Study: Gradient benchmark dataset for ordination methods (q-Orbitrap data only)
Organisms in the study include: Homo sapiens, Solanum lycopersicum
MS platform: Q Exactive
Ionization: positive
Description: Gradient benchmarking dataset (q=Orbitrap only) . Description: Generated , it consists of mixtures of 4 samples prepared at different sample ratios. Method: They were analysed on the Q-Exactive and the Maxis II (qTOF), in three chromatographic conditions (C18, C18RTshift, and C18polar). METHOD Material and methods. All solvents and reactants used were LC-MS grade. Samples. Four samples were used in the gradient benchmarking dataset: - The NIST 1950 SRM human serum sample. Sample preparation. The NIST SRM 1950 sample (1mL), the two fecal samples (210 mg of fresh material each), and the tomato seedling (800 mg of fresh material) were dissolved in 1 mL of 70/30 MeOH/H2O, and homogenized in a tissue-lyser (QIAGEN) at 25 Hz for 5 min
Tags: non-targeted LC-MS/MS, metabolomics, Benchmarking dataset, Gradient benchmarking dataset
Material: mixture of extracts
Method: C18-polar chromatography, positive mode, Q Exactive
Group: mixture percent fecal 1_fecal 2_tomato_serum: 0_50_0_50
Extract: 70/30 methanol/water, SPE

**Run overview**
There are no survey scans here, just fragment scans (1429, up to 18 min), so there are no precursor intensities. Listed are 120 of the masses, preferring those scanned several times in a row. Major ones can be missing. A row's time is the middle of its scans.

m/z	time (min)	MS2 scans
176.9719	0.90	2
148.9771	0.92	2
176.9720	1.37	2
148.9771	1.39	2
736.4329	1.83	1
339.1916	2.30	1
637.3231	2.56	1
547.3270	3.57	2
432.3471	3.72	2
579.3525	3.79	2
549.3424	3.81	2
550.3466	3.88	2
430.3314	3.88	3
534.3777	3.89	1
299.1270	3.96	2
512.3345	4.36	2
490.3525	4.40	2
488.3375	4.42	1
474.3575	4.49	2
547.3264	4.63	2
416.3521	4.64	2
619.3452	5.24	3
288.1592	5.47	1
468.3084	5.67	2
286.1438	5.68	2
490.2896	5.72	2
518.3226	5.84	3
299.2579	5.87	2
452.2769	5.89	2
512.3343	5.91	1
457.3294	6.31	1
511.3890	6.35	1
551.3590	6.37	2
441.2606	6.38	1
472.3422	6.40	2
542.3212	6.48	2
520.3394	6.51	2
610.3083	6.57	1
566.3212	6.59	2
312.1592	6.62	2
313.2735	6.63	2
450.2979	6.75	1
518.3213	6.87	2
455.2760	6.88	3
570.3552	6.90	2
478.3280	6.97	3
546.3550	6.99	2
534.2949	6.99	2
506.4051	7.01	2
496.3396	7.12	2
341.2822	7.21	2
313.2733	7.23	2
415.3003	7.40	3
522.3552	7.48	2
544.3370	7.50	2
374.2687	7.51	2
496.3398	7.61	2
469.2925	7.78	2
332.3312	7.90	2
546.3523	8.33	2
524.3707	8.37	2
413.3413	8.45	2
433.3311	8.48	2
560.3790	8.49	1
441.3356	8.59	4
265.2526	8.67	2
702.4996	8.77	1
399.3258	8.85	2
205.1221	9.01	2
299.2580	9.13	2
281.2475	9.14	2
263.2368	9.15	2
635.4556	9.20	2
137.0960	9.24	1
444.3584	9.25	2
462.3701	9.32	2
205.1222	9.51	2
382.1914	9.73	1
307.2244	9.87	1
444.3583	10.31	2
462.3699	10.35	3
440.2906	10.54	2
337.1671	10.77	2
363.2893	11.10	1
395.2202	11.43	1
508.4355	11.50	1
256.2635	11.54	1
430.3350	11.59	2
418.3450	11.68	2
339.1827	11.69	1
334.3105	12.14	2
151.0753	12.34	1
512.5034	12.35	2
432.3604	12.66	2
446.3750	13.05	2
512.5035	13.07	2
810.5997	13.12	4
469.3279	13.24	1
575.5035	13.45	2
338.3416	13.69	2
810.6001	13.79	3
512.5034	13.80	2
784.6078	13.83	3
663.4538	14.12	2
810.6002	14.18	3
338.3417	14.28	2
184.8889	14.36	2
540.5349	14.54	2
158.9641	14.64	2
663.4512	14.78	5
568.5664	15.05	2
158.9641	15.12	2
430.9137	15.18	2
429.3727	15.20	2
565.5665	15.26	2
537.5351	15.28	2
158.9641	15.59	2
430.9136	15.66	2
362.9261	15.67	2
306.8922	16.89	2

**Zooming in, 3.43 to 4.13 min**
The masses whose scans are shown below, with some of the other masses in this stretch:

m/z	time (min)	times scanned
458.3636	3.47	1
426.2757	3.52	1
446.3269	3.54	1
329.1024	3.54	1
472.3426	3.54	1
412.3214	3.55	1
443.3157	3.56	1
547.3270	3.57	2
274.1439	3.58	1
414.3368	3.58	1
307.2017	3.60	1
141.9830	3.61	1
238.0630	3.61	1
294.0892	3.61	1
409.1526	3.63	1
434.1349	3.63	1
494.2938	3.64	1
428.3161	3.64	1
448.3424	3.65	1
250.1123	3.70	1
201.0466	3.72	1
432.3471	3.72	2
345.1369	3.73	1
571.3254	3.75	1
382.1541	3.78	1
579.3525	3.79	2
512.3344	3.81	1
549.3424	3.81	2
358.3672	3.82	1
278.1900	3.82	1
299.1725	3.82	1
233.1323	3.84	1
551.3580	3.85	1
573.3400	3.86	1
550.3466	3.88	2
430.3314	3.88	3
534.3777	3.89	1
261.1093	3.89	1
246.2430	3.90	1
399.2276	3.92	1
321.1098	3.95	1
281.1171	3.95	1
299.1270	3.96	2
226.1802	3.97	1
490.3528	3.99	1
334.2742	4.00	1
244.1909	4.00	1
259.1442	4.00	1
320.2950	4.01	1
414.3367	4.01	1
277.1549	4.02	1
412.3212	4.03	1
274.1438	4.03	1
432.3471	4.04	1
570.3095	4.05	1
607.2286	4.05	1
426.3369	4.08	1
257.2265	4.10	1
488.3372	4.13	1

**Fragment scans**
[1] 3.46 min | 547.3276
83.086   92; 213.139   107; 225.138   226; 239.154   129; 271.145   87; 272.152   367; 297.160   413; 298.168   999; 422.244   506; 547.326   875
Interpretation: Ion formula probably C32H43N4O4+. This scan alone may not settle the call.
Peaks:
- 83.086 = C6H11+
- 213.139 = C14H17N2+
- 225.138 = C15H17N2+
- 239.154 = C16H19N2+
- 271.145 = C16H19N2O2+
- 272.152 = C16H20N2O2+•
- 297.160 = C18H21N2O2+
- 298.168 = C18H22N2O2+•
- 422.244 = C25H32N3O3+ loss of C7H11NO
- 547.326 = C32H43N4O4+ (precursor)

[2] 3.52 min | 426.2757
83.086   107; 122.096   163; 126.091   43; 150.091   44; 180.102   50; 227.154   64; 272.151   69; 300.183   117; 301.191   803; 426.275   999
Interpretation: Ion formula probably C25H36N3O3+.
Peaks:
- 83.086 = C6H11+
- 122.096 = C8H12N+
- 126.091 = C7H12NO+
- 150.091 = C9H12NO+
- 180.102 = C10H14NO2+
- 227.154 = C15H19N2+ loss of C10H17NO3
- 300.183 = C18H24N2O2+•
- 301.191 = C18H25N2O2+ loss of C7H11NO
- 426.275 = C25H36N3O3+ (precursor)

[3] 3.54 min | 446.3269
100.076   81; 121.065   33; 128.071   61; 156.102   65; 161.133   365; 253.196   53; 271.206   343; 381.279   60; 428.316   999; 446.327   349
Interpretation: Ion formula C27H44NO4+; adduct and structure open. Class: Steroids and steroid derivatives.
Peaks:
- 100.076 = C5H10NO+
- 128.071 = C6H10NO2+
- 156.102 = C8H14NO2+
- 161.133 = C12H17+
- 271.206 = C19H27O+ loss of C8H17NO3
- 381.279 = C26H37O2+
- 428.316 = C27H42NO3+ loss of H2O
- 446.327 = C27H44NO4+ (precursor)

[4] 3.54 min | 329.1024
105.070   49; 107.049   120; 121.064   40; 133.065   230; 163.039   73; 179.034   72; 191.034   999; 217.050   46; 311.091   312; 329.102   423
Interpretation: Likely formula C18H16O6 ([M+H]+, ion C18H17O6+).
Peaks:
- 105.070 = C8H9+
- 107.049 = C7H7O+
- 133.065 = C9H9O+ loss of C9H8O5
- 163.039 = C9H7O3+ loss of C9H10O3
- 179.034 = C9H7O4+ loss of C9H10O2
- 191.034 = C10H7O4+ loss of C8H10O2
- 217.050 = C12H9O4+ loss of C6H8O2
- 311.091 = C18H15O5+ loss of H2O
- 329.102 = C18H17O6+ (precursor)

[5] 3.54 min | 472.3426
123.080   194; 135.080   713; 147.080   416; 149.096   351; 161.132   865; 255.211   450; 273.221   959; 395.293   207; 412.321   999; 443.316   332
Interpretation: Ion formula C29H46NO4+; adduct and structure open.
Peaks:
- 123.080 = C8H11O+
- 135.080 = C9H11O+
- 147.080 = C10H11O+
- 149.096 = C10H13O+
- 161.132 = C12H17+
- 255.211 = C19H27+
- 273.221 = C19H29O+ loss of C10H17NO3
- 395.293 = C27H39O2+ loss of C2H7NO2
- 412.321 = C27H42NO2+ loss of C2H4O2
- 443.316 = C28H43O4+ loss of CH3N

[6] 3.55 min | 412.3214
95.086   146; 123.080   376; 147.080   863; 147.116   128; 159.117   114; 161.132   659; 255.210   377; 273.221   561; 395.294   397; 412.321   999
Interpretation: Ion formula probably C27H42NO2+. Class: Steroids and steroid derivatives.
Peaks:
- 95.086 = C7H11+
- 123.080 = C8H11O+
- 147.080 = C10H11O+
- 147.116 = C11H15+
- 159.117 = C12H15+
- 161.132 = C12H17+
- 255.210 = C19H27+ loss of C8H15NO2
- 273.221 = C19H29O+ loss of C8H13NO
- 395.294 = C27H39O2+ loss of NH3
- 412.321 = C27H42NO2+ (precursor)

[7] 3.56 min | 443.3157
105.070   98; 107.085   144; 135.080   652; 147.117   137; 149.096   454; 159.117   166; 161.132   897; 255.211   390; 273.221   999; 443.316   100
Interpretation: Ion formula C28H43O4+; adduct and structure open.
Peaks:
- 105.070 = C8H9+
- 107.085 = C8H11+
- 135.080 = C9H11O+
- 147.117 = C11H15+
- 149.096 = C10H13O+
- 159.117 = C12H15+
- 161.132 = C12H17+
- 255.211 = C19H27+ loss of C9H16O4
- 273.221 = C19H29O+ loss of C9H14O3
- 443.316 = C28H43O4+ (precursor)

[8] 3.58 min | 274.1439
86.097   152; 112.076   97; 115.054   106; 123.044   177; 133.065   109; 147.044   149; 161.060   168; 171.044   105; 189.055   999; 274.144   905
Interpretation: Tentatively O=C(C=CC=Cc1ccc(O)c(O)c1)N1CCCCC1 or a related isomer (C16H19NO3, [M+H]+).
Peaks:
- 86.097 = C5H12N+ loss of C11H8O3
- 112.076 = C6H10NO+ loss of C10H10O2
- 115.054 = C9H7+ loss of C7H13NO3
- 123.044 = C7H7O2+ loss of C9H13NO
- 133.065 = C9H9O+ loss of C7H11NO2
- 147.044 = C9H7O2+ loss of C7H13NO
- 161.060 = C10H9O2+ loss of C6H11NO
- 171.044 = C11H7O2+ loss of C5H13NO
- 189.055 = C11H9O3+ loss of C5H11N
- 274.144 = C16H20NO3+ (precursor)
Structure candidates for C16H19NO3 [M+H]+, most likely first:
- O=C(C=CC=Cc1ccc(O)c(O)c1)N1CCCCC1: 0.38
- O=C(C=CC=Cc1cccc(O)c1O)N1CCCCC1 (in silico): 0.03
- none of these: 0.59

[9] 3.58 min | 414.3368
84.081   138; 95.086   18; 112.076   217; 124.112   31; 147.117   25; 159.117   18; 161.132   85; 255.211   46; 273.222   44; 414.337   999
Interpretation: Ion formula C27H44NO2+; adduct and structure open.
Peaks:
- 84.081 = C5H10N+
- 95.086 = C7H11+
- 112.076 = C6H10NO+
- 124.112 = C8H14N+
- 147.117 = C11H15+
- 159.117 = C12H15+
- 161.132 = C12H17+
- 255.211 = C19H27+ loss of C8H17NO2
- 273.222 = C19H29O+ loss of C8H15NO
- 414.337 = C27H44NO2+ (precursor)

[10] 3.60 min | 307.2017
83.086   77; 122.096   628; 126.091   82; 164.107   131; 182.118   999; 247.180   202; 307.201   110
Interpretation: Ion formula probably C17H27N2O3+.
Peaks:
- 83.086 = C6H11+
- 122.096 = C8H12N+ loss of C9H15NO3
- 126.091 = C7H12NO+ loss of C10H15NO2
- 164.107 = C10H14NO+ loss of C7H13NO2
- 182.118 = C10H16NO2+ loss of C7H11NO
- 247.180 = C15H23N2O+ loss of C2H4O2
- 307.201 = C17H27N2O3+ (precursor)

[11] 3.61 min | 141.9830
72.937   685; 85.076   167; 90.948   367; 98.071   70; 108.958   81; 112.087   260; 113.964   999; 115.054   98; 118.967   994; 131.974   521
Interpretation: Likely inorganic or metal-containing ion.

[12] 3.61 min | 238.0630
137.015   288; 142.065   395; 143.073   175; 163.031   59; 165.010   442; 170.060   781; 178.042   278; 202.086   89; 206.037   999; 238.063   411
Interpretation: Ion formula C12H13ClNO2+; adduct and structure open.
Peaks:
- 137.015 = C8H6Cl+ loss of C4H7NO2
- 142.065 = C10H8N+ loss of C2H5ClO2
- 143.073 = C10H9N+•
- 163.031 = C10H8Cl+ loss of C2H5NO2
- 165.010 = C9H6ClO+ loss of C3H7NO
- 170.060 = C11H8NO+
- 178.042 = C10H9ClN+ loss of C2H4O2
- 202.086 = C12H12NO2+ loss of HCl
- 206.037 = C11H9ClNO+ loss of CH4O
- 238.063 = C12H13ClNO2+ (precursor)

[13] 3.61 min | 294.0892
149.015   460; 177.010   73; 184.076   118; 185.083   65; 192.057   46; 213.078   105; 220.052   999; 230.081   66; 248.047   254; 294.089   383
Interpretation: Likely formula C15H16ClNO3 ([M+H]+, ion C15H17ClNO3+).
Peaks:
- 149.015 = C9H6Cl+ loss of C6H11NO3
- 177.010 = C10H6ClO+ loss of C5H11NO2
- 184.076 = C12H10NO+ loss of C3H7ClO2
- 192.057 = C11H11ClN+ loss of C4H6O3
- 213.078 = C13H11NO2+•
- 220.052 = C12H11ClNO+ loss of C3H6O2
- 230.081 = C13H12NO3+ loss of C2H5Cl
- 248.047 = C13H11ClNO2+ loss of C2H6O
- 294.089 = C15H17ClNO3+ (precursor)

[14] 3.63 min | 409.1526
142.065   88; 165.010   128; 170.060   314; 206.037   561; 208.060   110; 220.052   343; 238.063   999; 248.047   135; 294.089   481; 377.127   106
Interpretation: Level 2: amlodipine | C20H25ClN2O5 | [M+H]+ | CCOC(=O)C1=C(COCCN)NC(C)=C(C(=O)OC)C1c1ccccc1Cl. (Organoheterocyclic compounds > Pyridines and derivatives).
Peaks:
- 142.065 = C10H8N+
- 165.010 = C9H6ClO+
- 170.060 = C11H8NO+
- 206.037 = C11H9ClNO+
- 208.060 = C10H10NO4+
- 220.052 = C12H11ClNO+ loss of C8H15NO4
- 238.063 = C12H13ClNO2+ loss of C8H13NO3
- 248.047 = C13H11ClNO2+ loss of C7H15NO3
- 294.089 = C15H17ClNO3+ loss of C5H9NO2
- 377.127 = C19H22ClN2O4+ loss of CH4O

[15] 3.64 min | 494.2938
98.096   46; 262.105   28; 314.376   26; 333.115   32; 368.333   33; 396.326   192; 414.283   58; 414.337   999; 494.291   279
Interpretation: Likely formula C27H43NO5S ([M+H]+, ion C27H44NO5S+).
Peaks:
- 98.096 = C6H12N+
- 396.326 = C27H42NO+ loss of H2O4S
- 414.283 = C26H40NOS+ loss of CH4O4
- 414.337 = C27H44NO2+ loss of SO3
- 494.291 = C27H44NO5S+ (precursor)
Structure candidates for C27H43NO5S [M+H]+, most likely first:
- CC1CCC2C(C)C3CCC4C(CC5C4CC(=O)C4CC(OS(=O)(=O)O)CCC45C)C3CN2C1 (in silico): 0.10
- CC1CCC2C(C)C3CCC4C(CC5C4CC(OS(=O)(=O)O)C4CC(=O)CCC45C)C3CN2C1 (in silico): 0.03
- none of these: 0.87

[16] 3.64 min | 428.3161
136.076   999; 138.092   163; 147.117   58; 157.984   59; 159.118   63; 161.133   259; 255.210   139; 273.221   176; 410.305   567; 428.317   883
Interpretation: Likely formula C27H41NO3 ([M+H]+, ion C27H42NO3+).
Peaks:
- 136.076 = C8H10NO+
- 138.092 = C8H12NO+
- 147.117 = C11H15+
- 159.118 = C12H15+
- 161.133 = C12H17+
- 255.210 = C19H27+ loss of C8H15NO3
- 273.221 = C19H29O+ loss of C8H13NO2
- 410.305 = C27H40NO2+ loss of H2O
- 428.317 = C27H42NO3+ (precursor)
Structure candidates for C27H41NO3 [M+H]+, most likely first:
- Cc1cnc(C(C)C2C(O)CC3C4CCC5CC(O)CCC5(C)C4CCC32C)c(O)c1 (in silico): 0.17
- none of these: 0.83

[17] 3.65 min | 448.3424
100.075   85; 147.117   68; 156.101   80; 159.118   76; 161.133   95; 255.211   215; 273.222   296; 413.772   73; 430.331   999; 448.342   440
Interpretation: Ion formula C27H46NO4+; adduct and structure open. Class: Steroids and steroid derivatives.
Peaks:
- 100.075 = C5H10NO+
- 147.117 = C11H15+
- 156.101 = C8H14NO2+
- 159.118 = C12H15+
- 161.133 = C12H17+
- 255.211 = C19H27+ loss of C8H19NO4
- 273.222 = C19H29O+ loss of C8H17NO3
- 430.331 = C27H44NO3+ loss of H2O
- 448.342 = C27H46NO4+ (precursor)

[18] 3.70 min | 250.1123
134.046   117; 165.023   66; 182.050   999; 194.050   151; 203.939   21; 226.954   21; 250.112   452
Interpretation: Likely formula C11H15N5S ([M+H]+, ion C11H16N5S+). Class: Imidazopyrimidines.
Peaks:
- 134.046 = C5H4N5+ loss of C6H12S
- 165.023 = C6H5N4S+ loss of C5H11N
- 182.050 = C6H8N5S+ loss of C5H8
- 194.050 = C7H8N5S+ loss of C4H8
- 250.112 = C11H16N5S+ (precursor)
Structure candidates for C11H15N5S [M+H]+, most likely first:
- N-(3-methylbut-2-enyl)-2-methylsulfanyl-7H-purin-6-amine, CSc1nc(NCC=C(C)C)c2[nH]cnc2n1: 0.18
- none of these: 0.82

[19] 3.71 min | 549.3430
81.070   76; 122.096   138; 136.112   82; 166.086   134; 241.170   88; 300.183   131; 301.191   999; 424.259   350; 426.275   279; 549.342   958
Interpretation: Likely formula C32H44N4O4 ([M+H]+, ion C32H45N4O4+). Class: Tetrapyrroles and derivatives.
Peaks:
- 81.070 = C6H9+
- 122.096 = C8H12N+
- 136.112 = C9H14N+
- 166.086 = C9H12NO2+
- 241.170 = C16H21N2+
- 300.183 = C18H24N2O2+•
- 301.191 = C18H25N2O2+
- 424.259 = C25H34N3O3+ loss of C7H11NO
- 426.275 = C25H36N3O3+ loss of C7H9NO
- 549.342 = C32H45N4O4+ (precursor)

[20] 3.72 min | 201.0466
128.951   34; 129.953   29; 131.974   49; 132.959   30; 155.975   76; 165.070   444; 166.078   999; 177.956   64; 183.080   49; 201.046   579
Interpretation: Ion formula probably C13H10Cl+. This scan alone may not settle the call.
Peaks:
- 165.070 = C13H9+ loss of HCl
- 166.078 = C13H10+•
- 201.046 = C13H10Cl+ (precursor)
Structure candidates for C13H11ClO [M+H-H2O]+, most likely first:
- 4-Chlorobenzhydrol, OC(c1ccccc1)c1ccc(Cl)cc1: 0.30
- (2-chlorophenyl)(phenyl)methanol, OC(c1ccccc1)c1ccccc1Cl: 0.14
- (3-chlorophenyl)-phenylmethanol, OC(c1ccccc1)c1cccc(Cl)c1: 0.04
- none of these: 0.52

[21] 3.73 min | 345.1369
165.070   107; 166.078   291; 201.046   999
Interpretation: [M+H]+ of C19H21ClN2O2; best candidate, uncertain: De(carboxymethoxy) cetirizine acetic acid, O=C(O)CN1CCN(C(c2ccccc2)c2ccc(Cl)cc2)CC1. Class: Benzene and substituted derivatives.
Peaks:
- 165.070 = C13H9+ loss of C6H13ClN2O2
- 166.078 = C13H10+•
- 201.046 = C13H10Cl+ loss of C6H12N2O2
Structure candidates for C19H21ClN2O2 [M+H]+, most likely first:
- De(carboxymethoxy) cetirizine acetic acid, O=C(O)CN1CCN(C(c2ccccc2)c2ccc(Cl)cc2)CC1: 0.54
- none of these: 0.46

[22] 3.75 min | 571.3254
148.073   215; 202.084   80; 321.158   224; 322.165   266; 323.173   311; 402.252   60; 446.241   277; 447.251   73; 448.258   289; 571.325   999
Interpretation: Elutes with scan 19, and the two masses fit one molecule, C32H44N4O4, as [M+H]+ there and [M+Na]+ here. So this ion is probably C32H44N4NaO4+.
Peaks:
- 148.073 = C7H11NNaO+
- 202.084 = C10H13NNaO2+
- 321.158 = C18H22N2NaO2+
- 322.165 = C18H23N2NaO2+•
- 323.173 = C18H24N2NaO2+
- 402.252 = C24H33N3NaO+ loss of C8H11NO3
- 446.241 = C25H33N3NaO3+ loss of C7H11NO
- 447.251 = C27H36NaO4+ loss of C5H8N4
- 448.258 = C25H35N3NaO3+ loss of C7H9NO
- 571.325 = C32H44N4NaO4+ (precursor)

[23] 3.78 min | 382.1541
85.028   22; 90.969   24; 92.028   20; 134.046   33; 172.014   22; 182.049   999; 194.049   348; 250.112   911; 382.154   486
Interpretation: Tentatively CSc1nc(NCC=C(C)C)c2ncn(C3OC(CO)C(O)C3O)c2n1 or a related isomer (C16H23N5O4S, [M+H]+). Class: Purine nucleosides.
Peaks:
- 182.049 = C6H8N5S+
- 194.049 = C7H8N5S+ loss of C9H16O4
- 250.112 = C11H16N5S+ loss of C5H8O4
- 382.154 = C16H24N5O4S+ (precursor)
Structure candidates for C16H23N5O4S [M+H]+, most likely first:
- CSc1nc(NCC=C(C)C)c2ncn(C3OC(CO)C(O)C3O)c2n1: 0.46
- none of these: 0.54

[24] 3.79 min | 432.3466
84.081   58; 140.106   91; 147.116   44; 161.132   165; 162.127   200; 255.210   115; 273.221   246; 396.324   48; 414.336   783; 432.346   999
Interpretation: Likely formula C27H45NO3 ([M+H]+, ion C27H46NO3+). Class: Steroids and steroid derivatives.
Peaks:
- 84.081 = C5H10N+
- 140.106 = C8H14NO+
- 147.116 = C11H15+
- 161.132 = C12H17+
- 162.127 = C11H16N+
- 255.210 = C19H27+ loss of C8H19NO3
- 273.221 = C19H29O+ loss of C8H17NO2
- 414.336 = C27H44NO2+ loss of H2O
- 432.346 = C27H46NO3+ (precursor)
Structure candidates for C27H45NO3 [M+H]+, most likely first:
- CC1CNC2(OC3CC4C5CCC6CC(O)CCC6(C)C5CCC4(C)C3C2C)C(O)C1: 0.10
- none of these: 0.90

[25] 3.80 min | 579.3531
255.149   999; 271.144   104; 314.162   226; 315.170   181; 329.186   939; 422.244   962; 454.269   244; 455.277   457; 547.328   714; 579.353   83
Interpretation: Likely formula C33H46N4O5 ([M+H]+, ion C33H47N4O5+). Class: Tetrapyrroles and derivatives.
Peaks:
- 255.149 = C16H19N2O+
- 271.144 = C16H19N2O2+
- 314.162 = C18H22N2O3+•
- 315.170 = C18H23N2O3+
- 329.186 = C19H25N2O3+
- 422.244 = C25H32N3O3+ loss of C8H15NO2
- 454.269 = C26H36N3O4+ loss of C7H11NO
- 455.277 = C26H37N3O4+•
- 547.328 = C32H43N4O4+ loss of CH4O
- 579.353 = C33H47N4O5+ (precursor)

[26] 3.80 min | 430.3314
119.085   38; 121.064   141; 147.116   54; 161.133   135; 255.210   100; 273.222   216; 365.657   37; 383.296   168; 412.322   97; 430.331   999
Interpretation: Ion formula C27H44NO3+; adduct and structure open.
Peaks:
- 119.085 = C9H11+
- 121.064 = C8H9O+
- 147.116 = C11H15+
- 161.133 = C12H17+
- 255.210 = C19H27+ loss of C8H17NO3
- 273.222 = C19H29O+ loss of C8H15NO2
- 430.331 = C27H44NO3+ (precursor)

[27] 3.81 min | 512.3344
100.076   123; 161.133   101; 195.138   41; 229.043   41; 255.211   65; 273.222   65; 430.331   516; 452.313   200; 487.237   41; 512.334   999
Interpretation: Likely formula C29H47NO5 ([M+Na]+, ion C29H47NNaO5+). Class: Steroids and steroid derivatives.
Peaks:
- 100.076 = C5H10NO+
- 161.133 = C12H17+
- 195.138 = C12H19O2+
- 255.211 = C19H27+
- 430.331 = C27H44NO3+ loss of C2H3NaO2
- 452.313 = C27H43NNaO3+ loss of C2H4O2
- 512.334 = C29H47NNaO5+ (precursor)
Structure candidates for C29H47NO5 [M+Na]+, most likely first:
- CC(=O)OC1CC(CO)CNC12OC1CC3C4CCC5CC(O)CCC5(C)C4CCC3(C)C1C2C (in silico): 0.15
- CC(=O)OC1CCC2(C)C(CCC3C2CCC2(C)C3CC3OC4(NCC(CO)CC4O)C(C)C32)C1 (in silico): 0.06
- none of these: 0.79

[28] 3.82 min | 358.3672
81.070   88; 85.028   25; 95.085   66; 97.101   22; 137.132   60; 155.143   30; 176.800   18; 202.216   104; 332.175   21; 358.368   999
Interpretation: Tentative formulas, best first: C22H48NO2+ 0.62. Top candidate: [M+H]+ of C22H47NO2. If C22H48NO2+: fragment formulas: 202.216 C12H28NO+, 155.143 C10H19O+, 137.132 C10H17+, 97.101 C7H13+, 95.085 C7H11+, 81.070 C6H9+.

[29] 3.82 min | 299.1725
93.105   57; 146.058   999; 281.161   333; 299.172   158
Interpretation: Ion formula probably C16H24N2NaO2+.
Peaks:
- 146.058 = C7H9NNaO+ loss of C9H15NO
- 281.161 = C16H22N2NaO+ loss of H2O
- 299.172 = C16H24N2NaO2+ (precursor)

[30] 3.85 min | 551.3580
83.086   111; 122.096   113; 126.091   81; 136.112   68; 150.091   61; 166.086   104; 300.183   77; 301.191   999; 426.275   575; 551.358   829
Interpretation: Ion formula probably C32H47N4O4+.
Peaks:
- 83.086 = C6H11+
- 122.096 = C8H12N+
- 126.091 = C7H12NO+
- 136.112 = C9H14N+
- 150.091 = C9H12NO+
- 166.086 = C9H12NO2+
- 301.191 = C18H25N2O2+
- 426.275 = C25H36N3O3+ loss of C7H11NO
- 551.358 = C32H47N4O4+ (precursor)

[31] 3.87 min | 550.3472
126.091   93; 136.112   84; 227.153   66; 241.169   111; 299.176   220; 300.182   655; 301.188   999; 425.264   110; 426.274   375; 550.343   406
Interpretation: Ion formula probably C32H45N4O4+. The selected precursor is its M+1 isotope peak.

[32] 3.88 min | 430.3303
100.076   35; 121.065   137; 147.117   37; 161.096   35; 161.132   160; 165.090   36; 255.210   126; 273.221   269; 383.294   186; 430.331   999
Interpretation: Likely formula C27H43NO3 ([M+H]+, ion C27H44NO3+).
Peaks:
- 100.076 = C5H10NO+
- 121.065 = C8H9O+
- 147.117 = C11H15+
- 161.096 = C11H13O+
- 161.132 = C12H17+
- 165.090 = C10H13O2+
- 255.210 = C19H27+ loss of C8H17NO3
- 273.221 = C19H29O+ loss of C8H15NO2
- 383.294 = C26H39O2+ loss of CH5NO
- 430.331 = C27H44NO3+ (precursor)

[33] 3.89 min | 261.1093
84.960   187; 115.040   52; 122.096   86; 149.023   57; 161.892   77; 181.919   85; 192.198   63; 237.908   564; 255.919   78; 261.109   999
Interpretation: Likely inorganic or metal-containing ion.

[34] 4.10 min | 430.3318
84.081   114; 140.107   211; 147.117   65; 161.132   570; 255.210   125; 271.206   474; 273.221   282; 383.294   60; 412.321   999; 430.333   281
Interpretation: Ion formula C27H44NO3+; adduct and structure open.
Peaks:
- 84.081 = C5H10N+
- 140.107 = C8H14NO+
- 147.117 = C11H15+
- 161.132 = C12H17+
- 255.210 = C19H27+ loss of C8H17NO3
- 271.206 = C19H27O+ loss of C8H17NO2
- 273.221 = C19H29O+ loss of C8H15NO2
- 383.294 = C26H39O2+ loss of CH5NO
- 412.321 = C27H42NO2+ loss of H2O
- 430.333 = C27H44NO3+ (precursor)

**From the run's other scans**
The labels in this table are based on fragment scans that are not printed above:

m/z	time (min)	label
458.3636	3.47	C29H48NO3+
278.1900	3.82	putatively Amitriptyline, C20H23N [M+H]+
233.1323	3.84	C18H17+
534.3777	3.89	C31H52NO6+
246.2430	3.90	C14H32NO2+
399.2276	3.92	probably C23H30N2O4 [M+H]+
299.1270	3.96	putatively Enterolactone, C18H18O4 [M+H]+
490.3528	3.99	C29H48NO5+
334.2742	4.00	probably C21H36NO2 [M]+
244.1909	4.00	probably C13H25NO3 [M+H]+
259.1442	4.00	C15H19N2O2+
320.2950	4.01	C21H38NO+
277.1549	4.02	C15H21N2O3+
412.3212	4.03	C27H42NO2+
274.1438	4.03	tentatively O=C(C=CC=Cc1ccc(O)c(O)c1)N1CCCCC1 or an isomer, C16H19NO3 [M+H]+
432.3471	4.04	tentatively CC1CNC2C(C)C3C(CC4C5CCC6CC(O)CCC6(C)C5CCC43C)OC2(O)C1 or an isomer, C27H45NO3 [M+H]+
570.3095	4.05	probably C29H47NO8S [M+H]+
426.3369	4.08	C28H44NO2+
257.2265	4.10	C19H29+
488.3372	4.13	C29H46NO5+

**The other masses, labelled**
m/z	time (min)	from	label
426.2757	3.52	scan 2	tentatively C25H36N3O3+
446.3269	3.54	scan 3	C27H44NO4+
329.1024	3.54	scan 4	probably C18H16O6 [M+H]+
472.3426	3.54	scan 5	C29H46NO4+
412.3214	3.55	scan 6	tentatively C27H42NO2+
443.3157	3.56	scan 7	C28H43O4+
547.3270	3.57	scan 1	tentatively C32H43N4O4+
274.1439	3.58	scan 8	tentatively O=C(C=CC=Cc1ccc(O)c(O)c1)N1CCCCC1 or an isomer, C16H19NO3 [M+H]+
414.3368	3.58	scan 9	C27H44NO2+
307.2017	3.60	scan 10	tentatively C17H27N2O3+
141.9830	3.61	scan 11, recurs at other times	probably an inorganic or metal-containing ion (perhaps background, or a peak's tail)
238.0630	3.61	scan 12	C12H13ClNO2+
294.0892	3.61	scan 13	probably C15H16ClNO3 [M+H]+
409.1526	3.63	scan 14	putatively amlodipine, C20H25ClN2O5 [M+H]+
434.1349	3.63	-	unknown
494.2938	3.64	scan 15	probably C27H43NO5S [M+H]+
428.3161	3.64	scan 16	probably C27H41NO3 [M+H]+
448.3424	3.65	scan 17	C27H46NO4+
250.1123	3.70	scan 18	probably C11H15N5S [M+H]+
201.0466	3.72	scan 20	tentatively C13H10Cl+
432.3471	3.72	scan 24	probably C27H45NO3 [M+H]+
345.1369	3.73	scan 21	tentatively De(carboxymethoxy) cetirizine acetic acid, C19H21ClN2O2 [M+H]+
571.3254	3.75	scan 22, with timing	probably [M+Na]+ of the molecule that gives 549.3424 (C32H44N4O4)
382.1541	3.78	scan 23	tentatively CSc1nc(NCC=C(C)C)c2ncn(C3OC(CO)C(O)C3O)c2n1 or an isomer, C16H23N5O4S [M+H]+
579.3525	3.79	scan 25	probably C33H46N4O5 [M+H]+
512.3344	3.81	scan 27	probably C29H47NO5 [M+Na]+
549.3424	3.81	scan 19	probably C32H44N4O4 [M+H]+
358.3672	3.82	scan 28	unknown
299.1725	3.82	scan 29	tentatively C16H24N2NaO2+
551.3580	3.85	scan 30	tentatively C32H47N4O4+
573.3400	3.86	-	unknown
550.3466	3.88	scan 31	perhaps an isotope peak of C32H45N4O4+
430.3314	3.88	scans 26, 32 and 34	probably C27H43NO3 [M+H]+
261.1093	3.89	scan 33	probably an inorganic or metal-containing ion
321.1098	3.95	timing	probably [M+Na]+ of the molecule that gives 299.1270 (putatively Enterolactone)
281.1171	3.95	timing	probably [M+H-H2O]+ of the molecule that gives 299.1270 (putatively Enterolactone)
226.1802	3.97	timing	probably [M+H-H2O]+ of the molecule that gives 244.1909 (C13H25NO3)
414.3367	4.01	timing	probably [M+H-H2O]+ of the molecule that gives 432.3471 (C27H45NO3)
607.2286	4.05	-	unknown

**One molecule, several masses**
- At 3.81 min, 2 masses probably come from one molecule, C32H44N4O4: 549.3424 [M+H]+ and 571.3254 [M+Na]+.
- At 3.96 min, 3 masses probably come from one molecule, putatively Enterolactone (C18H18O4): 299.1270 [M+H]+, 321.1098 [M+Na]+ and 281.1171 [M+H-H2O]+.
- At 4.00 min, 2 masses probably come from one molecule, C13H25NO3: 244.1909 [M+H]+ and 226.1802 [M+H-H2O]+.
- At 4.04 min, 2 masses probably come from one molecule, tentatively CC1CNC2C(C)C3C(CC4C5CCC6CC(O)CCC6(C)C5CCC43C)OC2(O)C1 or an isomer (C27H45NO3): 432.3471 [M+H]+ and 414.3367 [M+H-H2O]+.